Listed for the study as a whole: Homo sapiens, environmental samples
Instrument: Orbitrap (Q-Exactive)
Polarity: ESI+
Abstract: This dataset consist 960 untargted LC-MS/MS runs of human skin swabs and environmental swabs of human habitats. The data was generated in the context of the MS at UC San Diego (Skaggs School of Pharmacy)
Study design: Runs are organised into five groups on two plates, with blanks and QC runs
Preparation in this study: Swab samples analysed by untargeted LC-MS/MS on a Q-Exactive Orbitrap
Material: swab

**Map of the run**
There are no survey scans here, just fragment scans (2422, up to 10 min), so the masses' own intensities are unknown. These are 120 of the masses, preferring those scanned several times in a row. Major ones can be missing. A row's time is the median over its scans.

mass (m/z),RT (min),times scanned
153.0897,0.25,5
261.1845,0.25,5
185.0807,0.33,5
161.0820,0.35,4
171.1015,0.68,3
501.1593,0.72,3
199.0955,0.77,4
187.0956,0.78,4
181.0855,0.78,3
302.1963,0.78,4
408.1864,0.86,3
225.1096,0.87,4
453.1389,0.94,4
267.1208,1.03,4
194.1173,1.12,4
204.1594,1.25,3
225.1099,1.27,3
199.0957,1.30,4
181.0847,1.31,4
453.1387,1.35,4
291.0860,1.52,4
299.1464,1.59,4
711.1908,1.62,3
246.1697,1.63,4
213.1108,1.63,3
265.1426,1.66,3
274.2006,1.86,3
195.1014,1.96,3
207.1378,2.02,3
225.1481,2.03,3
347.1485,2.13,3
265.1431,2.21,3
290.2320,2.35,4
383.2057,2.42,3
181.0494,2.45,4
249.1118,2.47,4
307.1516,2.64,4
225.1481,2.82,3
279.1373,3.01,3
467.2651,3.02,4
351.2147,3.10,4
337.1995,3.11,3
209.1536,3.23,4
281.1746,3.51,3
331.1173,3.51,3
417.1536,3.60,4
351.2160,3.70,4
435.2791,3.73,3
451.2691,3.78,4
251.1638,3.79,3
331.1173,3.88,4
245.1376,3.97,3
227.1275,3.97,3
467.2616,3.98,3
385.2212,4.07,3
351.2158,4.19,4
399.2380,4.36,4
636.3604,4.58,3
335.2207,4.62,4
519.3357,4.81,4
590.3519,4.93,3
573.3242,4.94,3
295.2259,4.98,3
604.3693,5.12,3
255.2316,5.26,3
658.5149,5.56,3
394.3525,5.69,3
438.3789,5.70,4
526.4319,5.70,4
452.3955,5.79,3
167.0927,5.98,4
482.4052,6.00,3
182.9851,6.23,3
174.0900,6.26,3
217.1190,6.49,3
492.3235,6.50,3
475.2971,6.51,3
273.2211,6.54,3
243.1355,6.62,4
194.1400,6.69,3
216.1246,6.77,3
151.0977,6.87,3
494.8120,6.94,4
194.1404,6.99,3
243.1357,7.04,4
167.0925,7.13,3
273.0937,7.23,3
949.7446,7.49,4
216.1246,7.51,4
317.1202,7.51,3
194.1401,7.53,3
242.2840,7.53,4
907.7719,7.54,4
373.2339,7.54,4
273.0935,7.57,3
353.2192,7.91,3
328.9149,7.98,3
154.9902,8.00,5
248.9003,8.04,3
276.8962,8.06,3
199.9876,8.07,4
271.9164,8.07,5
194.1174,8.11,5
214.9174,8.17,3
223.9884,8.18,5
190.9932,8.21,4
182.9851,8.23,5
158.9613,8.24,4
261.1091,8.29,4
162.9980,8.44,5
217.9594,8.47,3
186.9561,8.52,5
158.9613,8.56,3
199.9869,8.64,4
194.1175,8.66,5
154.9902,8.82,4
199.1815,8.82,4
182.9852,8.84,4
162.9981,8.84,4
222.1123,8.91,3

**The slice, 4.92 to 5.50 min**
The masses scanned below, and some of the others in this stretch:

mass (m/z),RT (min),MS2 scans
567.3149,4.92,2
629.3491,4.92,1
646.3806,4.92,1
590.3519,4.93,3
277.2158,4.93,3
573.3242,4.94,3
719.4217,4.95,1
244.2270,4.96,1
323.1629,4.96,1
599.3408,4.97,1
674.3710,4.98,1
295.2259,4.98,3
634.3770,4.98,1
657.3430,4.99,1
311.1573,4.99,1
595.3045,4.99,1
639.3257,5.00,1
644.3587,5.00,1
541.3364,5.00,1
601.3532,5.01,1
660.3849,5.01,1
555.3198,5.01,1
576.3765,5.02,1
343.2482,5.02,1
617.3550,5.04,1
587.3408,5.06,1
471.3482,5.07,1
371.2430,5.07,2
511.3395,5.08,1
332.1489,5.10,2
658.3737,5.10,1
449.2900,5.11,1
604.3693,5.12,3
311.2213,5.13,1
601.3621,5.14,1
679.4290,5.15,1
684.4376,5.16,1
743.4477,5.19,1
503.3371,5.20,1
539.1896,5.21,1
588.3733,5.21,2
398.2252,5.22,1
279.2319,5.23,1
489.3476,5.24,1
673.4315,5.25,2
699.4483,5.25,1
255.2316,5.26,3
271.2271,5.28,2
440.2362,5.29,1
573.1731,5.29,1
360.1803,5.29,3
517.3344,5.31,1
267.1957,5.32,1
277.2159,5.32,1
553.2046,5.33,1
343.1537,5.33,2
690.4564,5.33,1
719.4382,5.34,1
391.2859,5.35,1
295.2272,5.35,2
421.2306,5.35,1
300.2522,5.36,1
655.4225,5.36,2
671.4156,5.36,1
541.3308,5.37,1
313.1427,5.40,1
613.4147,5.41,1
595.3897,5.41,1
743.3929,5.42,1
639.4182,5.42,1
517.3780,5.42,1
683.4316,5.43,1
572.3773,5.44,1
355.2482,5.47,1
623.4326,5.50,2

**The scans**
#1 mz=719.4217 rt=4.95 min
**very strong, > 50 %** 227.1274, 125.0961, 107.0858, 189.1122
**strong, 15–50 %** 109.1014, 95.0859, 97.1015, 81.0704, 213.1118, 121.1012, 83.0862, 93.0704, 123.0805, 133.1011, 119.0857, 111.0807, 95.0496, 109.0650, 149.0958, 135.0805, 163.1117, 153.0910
Tentative composition C36H63O14+. Another ion of the same compound would help confirm this.
Peak formulas, by exact mass: 81.0704 C6H9+ | 83.0862 C6H11+ | 93.0704 C7H9+ | 95.0496 C6H7O+ | 95.0859 C7H11+ | 97.1015 C7H13+ | 107.0858 C8H11+ | 109.0650 C7H9O+ | 109.1014 C8H13+ | 111.0807 C7H11O+ | 119.0857 C9H11+ | 163.1117 C11H15O+ | 189.1122 C9H17O4+ | 213.1118 C11H17O4+ | 227.1274 C12H19O4+

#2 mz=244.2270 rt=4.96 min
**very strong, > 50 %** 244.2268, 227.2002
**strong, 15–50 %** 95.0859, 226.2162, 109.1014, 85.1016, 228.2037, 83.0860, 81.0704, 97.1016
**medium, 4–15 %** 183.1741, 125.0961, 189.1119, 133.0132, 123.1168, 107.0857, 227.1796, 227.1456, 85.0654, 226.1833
[M+H]+ of C14H29NO2; a weak lead is N-lauroylethanolamine, CCCCCCCCCCCC(=O)NCCO or something close to it. Likely class: Organonitrogen compounds.
Peak formulas, by exact mass: 81.0704 C6H9+ | 83.0860 C6H11+ loss of C8H19NO2 | 85.0654 C5H9O+ loss of C9H21NO | 85.1016 C6H13+ loss of C8H17NO2 | 95.0859 C7H11+ | 97.1016 C7H13+ loss of C7H17NO2 | 107.0857 C8H11+ | 109.1014 C8H13+ | 123.1168 C9H15+ | 183.1741 C12H23O+ loss of C2H7NO | 226.2162 C14H28NO+ loss of H2O | 227.2002 C14H27O2+ loss of NH3 | 244.2268 C14H30NO2+ (precursor)

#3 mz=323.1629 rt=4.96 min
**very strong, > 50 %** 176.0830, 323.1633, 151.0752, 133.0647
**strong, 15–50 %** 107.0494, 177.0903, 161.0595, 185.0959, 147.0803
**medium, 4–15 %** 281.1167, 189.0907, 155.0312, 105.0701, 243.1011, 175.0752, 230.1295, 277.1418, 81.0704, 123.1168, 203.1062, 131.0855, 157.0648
Precursor loses C3H6 to 281.1167. Fragments with one fitting formula: 131.0855 C10H11+, 123.1168 C9H15+, 107.0494 C7H7O+, 105.0701 C8H9+, 81.0704 C6H9+. Formula candidates: C21H23O3+ 0.23; C16H24ClN4O+ 0.10. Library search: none.

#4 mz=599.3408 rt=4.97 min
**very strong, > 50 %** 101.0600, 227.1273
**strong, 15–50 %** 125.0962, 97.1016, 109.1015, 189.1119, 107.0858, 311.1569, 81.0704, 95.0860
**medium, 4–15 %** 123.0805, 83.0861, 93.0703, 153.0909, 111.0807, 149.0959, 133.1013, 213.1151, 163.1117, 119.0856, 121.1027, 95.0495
Fragments with one fitting formula: 163.1117 C11H15O+, 119.0856 C9H11+, 111.0807 C7H11O+, 109.1015 C8H13+, 107.0858 C8H11+, 101.0600 C5H9O2+, 97.1016 C7H13+, 95.0860 C7H11+, 95.0495 C6H7O+, 93.0703 C7H9+, 83.0861 C6H11+, 81.0704 C6H9+. Formula candidates: C30H48N4NaO7+ 0.22. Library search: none.

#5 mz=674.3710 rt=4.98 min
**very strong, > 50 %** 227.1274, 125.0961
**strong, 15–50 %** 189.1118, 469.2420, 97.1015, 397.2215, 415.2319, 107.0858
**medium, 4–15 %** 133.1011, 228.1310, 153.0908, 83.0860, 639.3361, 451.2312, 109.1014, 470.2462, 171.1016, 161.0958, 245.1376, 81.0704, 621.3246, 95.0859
Precursor loses H2O + NH3 to 639.3361. Fragments with one fitting formula: 171.1016 C9H15O3+, 109.1014 C8H13+, 107.0858 C8H11+, 97.1015 C7H13+, 95.0859 C7H11+, 83.0860 C6H11+, 81.0704 C6H9+. No confident formula. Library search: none.

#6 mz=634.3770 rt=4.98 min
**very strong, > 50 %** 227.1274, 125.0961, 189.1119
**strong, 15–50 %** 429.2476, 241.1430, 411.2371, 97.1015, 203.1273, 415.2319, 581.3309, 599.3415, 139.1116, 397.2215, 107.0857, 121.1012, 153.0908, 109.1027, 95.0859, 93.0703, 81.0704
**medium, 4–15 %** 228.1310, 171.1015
Tentative composition C31H56NO12+.
Peak formulas, by exact mass: 81.0704 C6H9+ | 93.0703 C7H9+ | 95.0859 C7H11+ | 97.1015 C7H13+ | 107.0857 C8H11+ | 139.1116 C9H15O+ | 171.1015 C9H15O3+ | 189.1119 C9H17O4+ | 203.1273 C10H19O4+ | 227.1274 C12H19O4+ | 241.1430 C13H21O4+ | 397.2215 C21H33O7+ | 411.2371 C22H35O7+ | 415.2319 C21H35O8+ | 429.2476 C22H37O8+ | 581.3309 C31H49O10+ loss of 2 H2O + NH3 | 599.3415 C31H51O11+ loss of H2O + NH3

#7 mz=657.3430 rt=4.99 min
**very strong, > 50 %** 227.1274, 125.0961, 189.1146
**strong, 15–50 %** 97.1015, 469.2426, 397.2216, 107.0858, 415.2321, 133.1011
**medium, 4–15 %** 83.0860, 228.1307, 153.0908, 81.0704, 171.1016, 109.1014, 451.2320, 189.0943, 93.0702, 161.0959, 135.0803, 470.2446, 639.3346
Precursor loses H2O to 639.3346. Fragments with one fitting formula: 171.1016 C9H15O3+, 109.1014 C8H13+, 107.0858 C8H11+, 97.1015 C7H13+, 93.0702 C7H9+, 83.0860 C6H11+, 81.0704 C6H9+. No confident formula. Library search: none.

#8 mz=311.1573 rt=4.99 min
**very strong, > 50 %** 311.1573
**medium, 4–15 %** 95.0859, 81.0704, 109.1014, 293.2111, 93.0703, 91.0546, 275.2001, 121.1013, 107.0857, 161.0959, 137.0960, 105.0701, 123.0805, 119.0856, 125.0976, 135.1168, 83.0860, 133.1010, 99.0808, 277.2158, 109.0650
Fragments with one fitting formula: 137.0960 C9H13O+, 119.0856 C9H11+, 109.1014 C8H13+, 109.0650 C7H9O+, 107.0857 C8H11+, 105.0701 C8H9+, 99.0808 C6H11O+, 95.0859 C7H11+, 93.0703 C7H9+, 91.0546 C7H7+, 83.0860 C6H11+, 81.0704 C6H9+. Often a marker: 91.0546 (benzyl or tropylium); isomers are possible. No confident formula. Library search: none.

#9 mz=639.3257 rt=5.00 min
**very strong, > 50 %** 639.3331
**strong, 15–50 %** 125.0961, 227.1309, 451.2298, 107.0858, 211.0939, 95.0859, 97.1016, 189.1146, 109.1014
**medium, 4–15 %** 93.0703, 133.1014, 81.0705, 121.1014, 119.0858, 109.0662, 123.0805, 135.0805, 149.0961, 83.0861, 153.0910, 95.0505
Fragments with one fitting formula: 119.0858 C9H11+, 109.1014 C8H13+, 107.0858 C8H11+, 97.1016 C7H13+, 95.0859 C7H11+, 93.0703 C7H9+, 83.0861 C6H11+, 81.0705 C6H9+. No confident formula. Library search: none.

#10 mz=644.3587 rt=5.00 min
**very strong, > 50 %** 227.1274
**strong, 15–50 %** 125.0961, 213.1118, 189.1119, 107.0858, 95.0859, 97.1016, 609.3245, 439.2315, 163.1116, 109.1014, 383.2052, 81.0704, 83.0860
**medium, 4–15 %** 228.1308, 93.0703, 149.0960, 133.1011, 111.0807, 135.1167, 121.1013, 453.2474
Precursor loses H2O + NH3 to 609.3245. Fragments with one fitting formula: 135.1167 C10H15+, 111.0807 C7H11O+, 109.1014 C8H13+, 107.0858 C8H11+, 97.1016 C7H13+, 95.0859 C7H11+, 93.0703 C7H9+, 83.0860 C6H11+, 81.0704 C6H9+. No confident formula. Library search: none.

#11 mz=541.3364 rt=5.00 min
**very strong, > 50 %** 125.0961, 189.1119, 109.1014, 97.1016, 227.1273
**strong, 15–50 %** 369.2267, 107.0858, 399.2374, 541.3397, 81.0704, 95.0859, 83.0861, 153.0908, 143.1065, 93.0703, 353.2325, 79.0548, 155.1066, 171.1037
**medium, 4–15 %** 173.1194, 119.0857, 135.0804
Formula candidates: C29H49O9+ 0.79. If C29H49O9+: assigned product ions: 399.2374 C21H35O7+, 369.2267 C20H33O6+, 353.2325 C20H33O5+, 227.1273 C12H19O4+, 189.1119 C9H17O4+, 155.1066 C9H15O2+, 143.1065 C8H15O2+, 119.0857 C9H11+, 109.1014 C8H13+, 107.0858 C8H11+, 97.1016 C7H13+, 95.0859 C7H11+, 93.0703 C7H9+, 83.0861 C6H11+, 81.0704 C6H9+, 79.0548 C6H7+. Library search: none.

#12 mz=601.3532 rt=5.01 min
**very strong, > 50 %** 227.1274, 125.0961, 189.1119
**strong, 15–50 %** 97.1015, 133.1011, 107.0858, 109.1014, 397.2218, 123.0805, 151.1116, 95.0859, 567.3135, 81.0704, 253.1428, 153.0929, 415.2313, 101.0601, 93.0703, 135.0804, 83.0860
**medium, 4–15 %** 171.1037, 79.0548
Tentative composition C38H49O6+. Another ion of the same compound would help confirm this.
Peak formulas, by exact mass: 79.0548 C6H7+ | 81.0704 C6H9+ | 83.0860 C6H11+ | 93.0703 C7H9+ | 95.0859 C7H11+ | 97.1015 C7H13+ | 101.0601 C5H9O2+ | 107.0858 C8H11+ | 109.1014 C8H13+ | 151.1116 C10H15O+ | 189.1119 C9H17O4+ | 227.1274 C12H19O4+ | 567.3135 C37H43O5+

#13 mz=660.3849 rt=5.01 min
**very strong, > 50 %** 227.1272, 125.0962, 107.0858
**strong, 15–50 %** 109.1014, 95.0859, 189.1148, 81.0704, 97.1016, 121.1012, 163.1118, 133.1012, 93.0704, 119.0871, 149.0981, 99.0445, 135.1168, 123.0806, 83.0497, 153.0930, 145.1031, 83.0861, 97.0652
Fragments with one fitting formula: 163.1118 C11H15O+, 135.1168 C10H15+, 109.1014 C8H13+, 107.0858 C8H11+, 99.0445 C5H7O2+, 97.1016 C7H13+, 97.0652 C6H9O+, 95.0859 C7H11+, 93.0704 C7H9+, 83.0861 C6H11+, 83.0497 C5H7O+, 81.0704 C6H9+. No confident formula. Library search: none.

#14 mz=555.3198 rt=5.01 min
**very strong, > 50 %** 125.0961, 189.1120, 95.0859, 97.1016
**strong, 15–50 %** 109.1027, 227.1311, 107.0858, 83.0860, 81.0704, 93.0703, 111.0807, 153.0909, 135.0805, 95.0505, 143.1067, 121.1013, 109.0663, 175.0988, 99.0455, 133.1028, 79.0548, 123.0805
Fragments with one fitting formula: 143.1067 C8H15O2+, 111.0807 C7H11O+, 107.0858 C8H11+, 97.1016 C7H13+, 95.0859 C7H11+, 93.0703 C7H9+, 83.0860 C6H11+, 81.0704 C6H9+, 79.0548 C6H7+. No confident formula. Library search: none.

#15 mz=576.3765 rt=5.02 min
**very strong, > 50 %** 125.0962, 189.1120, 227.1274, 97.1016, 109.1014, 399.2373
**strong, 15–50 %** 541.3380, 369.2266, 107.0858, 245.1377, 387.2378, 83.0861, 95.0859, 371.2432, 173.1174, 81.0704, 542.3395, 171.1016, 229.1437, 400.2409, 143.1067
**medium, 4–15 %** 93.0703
Tentative composition C29H54NO10+.
Peak formulas, by exact mass: 81.0704 C6H9+ | 83.0861 C6H11+ | 93.0703 C7H9+ | 95.0859 C7H11+ | 97.1016 C7H13+ | 107.0858 C8H11+ | 109.1014 C8H13+ | 143.1067 C8H15O2+ | 171.1016 C9H15O3+ | 173.1174 C9H17O3+ | 189.1120 C9H17O4+ | 227.1274 C12H19O4+ | 229.1437 C12H21O4+ | 369.2266 C20H33O6+ | 371.2432 C20H35O6+ | 387.2378 C20H35O7+ loss of C9H19NO3 | 399.2373 C21H35O7+ loss of C8H19NO3 | 541.3380 C29H49O9+ loss of H2O + NH3

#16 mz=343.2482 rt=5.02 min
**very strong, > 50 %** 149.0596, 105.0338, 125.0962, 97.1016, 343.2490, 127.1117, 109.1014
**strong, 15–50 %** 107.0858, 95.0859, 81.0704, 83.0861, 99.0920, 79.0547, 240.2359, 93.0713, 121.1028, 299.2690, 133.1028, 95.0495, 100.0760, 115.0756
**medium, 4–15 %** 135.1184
C19H35O5+; most likely C19H34O5 as [M+H]+. No structure assigned.
Peak formulas, by exact mass: 79.0547 C6H7+ | 81.0704 C6H9+ | 83.0861 C6H11+ | 95.0495 C6H7O+ | 95.0859 C7H11+ | 97.1016 C7H13+ | 105.0338 C7H5O+ | 107.0858 C8H11+ | 109.1014 C8H13+ | 115.0756 C6H11O2+ | 127.1117 C8H15O+ | 149.0596 C9H9O2+ | 343.2490 C19H35O5+ (precursor)

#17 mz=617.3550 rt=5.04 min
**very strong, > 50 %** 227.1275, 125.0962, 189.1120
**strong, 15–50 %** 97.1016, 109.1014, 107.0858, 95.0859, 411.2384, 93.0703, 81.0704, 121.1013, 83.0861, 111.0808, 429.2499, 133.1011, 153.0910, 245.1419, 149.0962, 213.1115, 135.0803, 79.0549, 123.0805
Tentative composition C31H53O12+. Another ion of the same compound would help confirm this.
Peak formulas, by exact mass: 79.0549 C6H7+ | 81.0704 C6H9+ | 83.0861 C6H11+ | 93.0703 C7H9+ | 95.0859 C7H11+ | 97.1016 C7H13+ | 107.0858 C8H11+ | 109.1014 C8H13+ | 111.0808 C7H11O+ | 189.1120 C9H17O4+ | 227.1275 C12H19O4+ | 411.2384 C22H35O7+ | 429.2499 C22H37O8+ loss of C9H16O4

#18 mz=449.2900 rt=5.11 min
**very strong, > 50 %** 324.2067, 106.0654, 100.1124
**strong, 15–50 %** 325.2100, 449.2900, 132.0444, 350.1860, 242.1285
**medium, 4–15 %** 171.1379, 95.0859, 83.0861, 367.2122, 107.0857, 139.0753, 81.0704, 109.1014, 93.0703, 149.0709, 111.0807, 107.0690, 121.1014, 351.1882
Likely O=C(Nc1ccc(Cc2ccc(NC(=O)NC3CCCCC3)cc2)cc1)NC1CCCCC1 (C27H36N4O2, [M+H]+). Likely class: Benzene and substituted derivatives.
Peak formulas, by exact mass: 81.0704 C6H9+ | 83.0861 C6H11+ (piece *C1CCCCC1) | 93.0703 C7H9+ | 95.0859 C7H11+ | 100.1124 C6H14N+ (piece *NC1CCCCC1) | 106.0654 C7H8N+ | 107.0857 C8H11+ | 109.1014 C8H13+ | 111.0807 C7H11O+ | 132.0444 C8H6NO+ | 139.0753 C8H11O2+ | 149.0709 C8H9N2O+ | 171.1379 C10H19O2+ | 242.1285 C14H16N3O+ | 324.2067 C20H26N3O+ (piece *Nc1ccc(Cc2ccc(NC(=O)NC3CCCCC3)cc2)cc1) | 350.1860 C21H24N3O2+ (piece *C(=O)Nc1ccc(Cc2ccc(NC(=O)NC3CCCCC3)cc2)cc1) | 367.2122 C21H27N4O2+ (piece *NC(=O)Nc1ccc(Cc2ccc(NC(=O)NC3CCCCC3)cc2)cc1) | 449.2900 C27H37N4O2+ (precursor)
Structure candidates for C27H36N4O2 [M+H]+, most likely first: 71% O=C(Nc1ccc(Cc2ccc(NC(=O)NC3CCCCC3)cc2)cc1)NC1CCCCC1 | 29% none of these

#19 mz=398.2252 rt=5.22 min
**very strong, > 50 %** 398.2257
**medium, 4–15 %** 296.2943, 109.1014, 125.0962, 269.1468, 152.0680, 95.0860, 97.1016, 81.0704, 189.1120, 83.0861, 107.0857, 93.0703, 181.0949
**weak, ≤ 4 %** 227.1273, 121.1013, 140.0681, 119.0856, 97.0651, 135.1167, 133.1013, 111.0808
Fragments with one fitting formula: 135.1167 C10H15+, 119.0856 C9H11+, 111.0808 C7H11O+, 109.1014 C8H13+, 107.0857 C8H11+, 97.1016 C7H13+, 97.0651 C6H9O+, 95.0860 C7H11+, 93.0703 C7H9+, 83.0861 C6H11+, 81.0704 C6H9+. No confident formula. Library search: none.

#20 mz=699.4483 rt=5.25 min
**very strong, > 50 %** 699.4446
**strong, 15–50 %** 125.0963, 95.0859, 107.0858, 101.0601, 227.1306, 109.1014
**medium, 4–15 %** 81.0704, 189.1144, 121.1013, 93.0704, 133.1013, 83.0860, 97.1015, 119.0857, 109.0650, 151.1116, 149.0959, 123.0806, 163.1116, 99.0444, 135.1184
Fragments with one fitting formula: 163.1116 C11H15O+, 119.0857 C9H11+, 109.1014 C8H13+, 109.0650 C7H9O+, 107.0858 C8H11+, 101.0601 C5H9O2+, 99.0444 C5H7O2+, 97.1015 C7H13+, 95.0859 C7H11+, 93.0704 C7H9+, 83.0860 C6H11+, 81.0704 C6H9+. No confident formula. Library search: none.

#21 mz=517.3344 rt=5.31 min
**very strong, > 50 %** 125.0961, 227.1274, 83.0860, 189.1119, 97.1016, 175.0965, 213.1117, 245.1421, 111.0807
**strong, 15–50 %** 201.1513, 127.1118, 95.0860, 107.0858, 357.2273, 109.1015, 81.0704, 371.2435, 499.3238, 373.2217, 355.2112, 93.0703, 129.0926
Precursor loses H2O to 499.3238. Fragments with one fitting formula: 127.1118 C8H15O+, 111.0807 C7H11O+, 109.1015 C8H13+, 107.0858 C8H11+, 97.1016 C7H13+, 95.0860 C7H11+, 93.0703 C7H9+, 83.0860 C6H11+, 81.0704 C6H9+. No confident formula. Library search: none.

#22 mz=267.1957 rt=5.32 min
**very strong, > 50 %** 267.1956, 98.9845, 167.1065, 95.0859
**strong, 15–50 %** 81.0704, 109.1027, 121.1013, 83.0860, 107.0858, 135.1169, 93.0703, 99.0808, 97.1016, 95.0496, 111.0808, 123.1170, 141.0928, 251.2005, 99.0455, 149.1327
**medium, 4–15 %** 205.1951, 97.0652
Composition C16H27O3+; not identified further.
Peak formulas, by exact mass: 81.0704 C6H9+ loss of C10H18O3 | 83.0860 C6H11+ loss of C10H16O3 | 93.0703 C7H9+ loss of C9H18O3 | 95.0496 C6H7O+ loss of C10H20O2 | 95.0859 C7H11+ loss of C9H16O3 | 97.0652 C6H9O+ loss of C10H18O2 | 97.1016 C7H13+ loss of C9H14O3 | 99.0808 C6H11O+ loss of C10H16O2 | 107.0858 C8H11+ loss of C8H16O3 | 111.0808 C7H11O+ loss of C9H16O2 | 123.1170 C9H15+ loss of C7H12O3 | 135.1169 C10H15+ loss of C6H12O3 | 149.1327 C11H17+ loss of C5H10O3 | 167.1065 C10H15O2+ loss of C6H12O | 205.1951 C15H25+ loss of CH2O3 | 267.1956 C16H27O3+ (precursor)

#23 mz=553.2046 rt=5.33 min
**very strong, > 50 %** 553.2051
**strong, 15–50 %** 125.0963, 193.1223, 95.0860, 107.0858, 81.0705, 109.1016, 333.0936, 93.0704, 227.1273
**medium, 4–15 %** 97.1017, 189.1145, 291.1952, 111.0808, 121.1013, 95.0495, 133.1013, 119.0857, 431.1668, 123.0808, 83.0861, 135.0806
Fragments with one fitting formula: 119.0857 C9H11+, 111.0808 C7H11O+, 109.1016 C8H13+, 107.0858 C8H11+, 97.1017 C7H13+, 95.0860 C7H11+, 95.0495 C6H7O+, 93.0704 C7H9+, 83.0861 C6H11+, 81.0705 C6H9+. No confident formula. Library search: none.

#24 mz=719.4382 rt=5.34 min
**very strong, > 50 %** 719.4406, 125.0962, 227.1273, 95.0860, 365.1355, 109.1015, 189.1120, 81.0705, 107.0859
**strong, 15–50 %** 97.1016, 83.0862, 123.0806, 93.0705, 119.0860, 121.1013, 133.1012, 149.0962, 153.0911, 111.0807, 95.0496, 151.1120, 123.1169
Fragments with one fitting formula: 151.1120 C10H15O+, 123.1169 C9H15+, 119.0860 C9H11+, 111.0807 C7H11O+, 109.1015 C8H13+, 107.0859 C8H11+, 97.1016 C7H13+, 95.0860 C7H11+, 95.0496 C6H7O+, 93.0705 C7H9+, 83.0862 C6H11+, 81.0705 C6H9+. No confident formula. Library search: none.

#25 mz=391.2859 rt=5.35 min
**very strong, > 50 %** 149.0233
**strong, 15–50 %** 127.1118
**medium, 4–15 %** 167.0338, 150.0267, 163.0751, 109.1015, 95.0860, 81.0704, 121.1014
Fragments with one fitting formula: 127.1118 C8H15O+, 109.1015 C8H13+, 95.0860 C7H11+, 81.0704 C6H9+. No confident formula. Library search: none.

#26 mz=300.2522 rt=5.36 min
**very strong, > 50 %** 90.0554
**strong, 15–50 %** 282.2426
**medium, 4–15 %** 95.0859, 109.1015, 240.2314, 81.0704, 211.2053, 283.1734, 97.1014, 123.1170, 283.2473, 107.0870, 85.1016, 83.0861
C17H34NO3+; most likely C17H33NO3 as [M+H]+. No structure assigned. Likely class: Carboxylic acids and derivatives.
Peak formulas, by exact mass: 81.0704 C6H9+ | 83.0861 C6H11+ | 85.1016 C6H13+ | 90.0554 C3H8NO2+ | 95.0859 C7H11+ | 97.1014 C7H13+ | 109.1015 C8H13+ loss of C9H21NO3 | 123.1170 C9H15+ loss of C8H19NO3 | 211.2053 C14H27O+ loss of C3H7NO2 | 282.2426 C17H32NO2+ loss of H2O
Structure candidates for C17H33NO3 [M+H]+, most likely first: 36% 3-(tetradecanoylamino)propanoic acid, CCCCCCCCCCCCCC(=O)NCCC(=O)O | 64% none of these

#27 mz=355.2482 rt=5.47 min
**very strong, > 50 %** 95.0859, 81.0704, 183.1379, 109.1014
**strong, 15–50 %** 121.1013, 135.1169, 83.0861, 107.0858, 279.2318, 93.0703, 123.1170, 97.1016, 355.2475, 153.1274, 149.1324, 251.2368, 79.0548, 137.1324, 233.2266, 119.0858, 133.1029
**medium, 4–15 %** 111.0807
C20H35O5+; most likely C20H34O5 as [M+H]+. No structure assigned.
Peak formulas, by exact mass: 79.0548 C6H7+ | 81.0704 C6H9+ | 83.0861 C6H11+ | 93.0703 C7H9+ | 95.0859 C7H11+ | 97.1016 C7H13+ | 107.0858 C8H11+ | 109.1014 C8H13+ | 111.0807 C7H11O+ | 119.0858 C9H11+ | 123.1170 C9H15+ | 135.1169 C10H15+ | 137.1324 C10H17+ | 149.1324 C11H17+ | 153.1274 C10H17O+ | 183.1379 C11H19O2+ loss of C9H16O3 | 233.2266 C17H29+ loss of C3H6O5 | 251.2368 C17H31O+ loss of C3H4O4 | 279.2318 C18H31O2+ loss of C2H4O3 | 355.2475 C20H35O5+ (precursor)

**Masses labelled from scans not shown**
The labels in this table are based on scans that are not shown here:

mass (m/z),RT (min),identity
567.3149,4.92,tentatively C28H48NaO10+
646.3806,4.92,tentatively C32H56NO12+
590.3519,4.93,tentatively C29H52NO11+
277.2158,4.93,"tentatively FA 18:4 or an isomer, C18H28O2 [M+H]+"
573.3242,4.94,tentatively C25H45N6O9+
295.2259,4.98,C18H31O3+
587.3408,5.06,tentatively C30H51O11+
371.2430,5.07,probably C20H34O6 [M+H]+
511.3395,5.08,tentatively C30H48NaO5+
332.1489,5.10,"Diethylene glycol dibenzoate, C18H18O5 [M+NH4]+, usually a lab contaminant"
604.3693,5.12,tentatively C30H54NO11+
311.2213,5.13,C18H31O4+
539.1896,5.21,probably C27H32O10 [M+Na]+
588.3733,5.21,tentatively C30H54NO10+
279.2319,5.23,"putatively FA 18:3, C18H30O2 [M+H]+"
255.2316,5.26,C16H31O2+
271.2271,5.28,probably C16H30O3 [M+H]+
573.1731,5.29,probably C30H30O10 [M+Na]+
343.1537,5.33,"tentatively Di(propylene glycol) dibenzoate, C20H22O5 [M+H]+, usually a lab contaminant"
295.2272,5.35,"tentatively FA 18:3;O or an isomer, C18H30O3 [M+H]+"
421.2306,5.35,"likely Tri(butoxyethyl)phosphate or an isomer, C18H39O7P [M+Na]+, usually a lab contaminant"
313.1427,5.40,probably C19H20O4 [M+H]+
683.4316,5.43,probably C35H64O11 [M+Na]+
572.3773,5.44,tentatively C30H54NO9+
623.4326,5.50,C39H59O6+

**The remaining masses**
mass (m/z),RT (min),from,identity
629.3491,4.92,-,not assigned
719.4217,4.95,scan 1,tentatively C36H63O14+
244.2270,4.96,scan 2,"tentatively N-lauroylethanolamine or an isomer, C14H29NO2 [M+H]+"
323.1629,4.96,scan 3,not assigned
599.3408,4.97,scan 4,not assigned
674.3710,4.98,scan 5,not assigned
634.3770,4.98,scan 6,tentatively C31H56NO12+
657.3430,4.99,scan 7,not assigned
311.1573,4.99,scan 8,not assigned
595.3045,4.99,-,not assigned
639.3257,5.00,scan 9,not assigned
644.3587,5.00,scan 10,not assigned
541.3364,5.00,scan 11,not assigned
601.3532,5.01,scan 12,tentatively C38H49O6+
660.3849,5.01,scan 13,not assigned
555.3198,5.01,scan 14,not assigned
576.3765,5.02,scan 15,tentatively C29H54NO10+
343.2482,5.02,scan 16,probably C19H34O5 [M+H]+
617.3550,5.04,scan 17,tentatively C31H53O12+
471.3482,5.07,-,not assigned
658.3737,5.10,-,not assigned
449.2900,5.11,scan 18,"likely O=C(Nc1ccc(Cc2ccc(NC(=O)NC3CCCCC3)cc2)cc1)NC1CCCCC1, C27H36N4O2 [M+H]+, usually a lab contaminant"
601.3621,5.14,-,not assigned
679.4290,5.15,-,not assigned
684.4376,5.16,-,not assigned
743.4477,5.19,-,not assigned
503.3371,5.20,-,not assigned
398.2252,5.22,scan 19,not assigned
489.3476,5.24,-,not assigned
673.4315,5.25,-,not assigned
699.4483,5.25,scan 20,not assigned
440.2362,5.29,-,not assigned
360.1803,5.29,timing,"probably [M+NH4]+ of the molecule that gives 343.1537 (tentatively Di(propylene glycol) dibenzoate), usually a lab contaminant"
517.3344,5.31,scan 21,not assigned
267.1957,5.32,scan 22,C16H27O3+
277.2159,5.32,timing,probably [M+H-H2O]+ of the molecule that gives 295.2272 (tentatively FA 18:3;O or an isomer)
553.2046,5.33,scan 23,not assigned
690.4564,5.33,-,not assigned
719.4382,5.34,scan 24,not assigned
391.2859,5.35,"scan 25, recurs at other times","not assigned (perhaps background, or a peak's tail)"
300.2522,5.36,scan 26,probably C17H33NO3 [M+H]+
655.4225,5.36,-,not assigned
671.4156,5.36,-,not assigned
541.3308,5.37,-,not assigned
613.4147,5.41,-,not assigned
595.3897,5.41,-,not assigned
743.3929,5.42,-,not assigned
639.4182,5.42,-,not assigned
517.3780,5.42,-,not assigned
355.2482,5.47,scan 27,probably C20H34O5 [M+H]+

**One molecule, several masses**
- At 5.33 min, 2 masses probably come from one molecule, tentatively Di(propylene glycol) dibenzoate (C20H22O5), usually a lab contaminant: 343.1537 [M+H]+ and 360.1803 [M+NH4]+.
- At 5.35 min, 2 masses probably come from one molecule, tentatively FA 18:3;O or an isomer (C18H30O3): 295.2272 [M+H]+ and 277.2159 [M+H-H2O]+.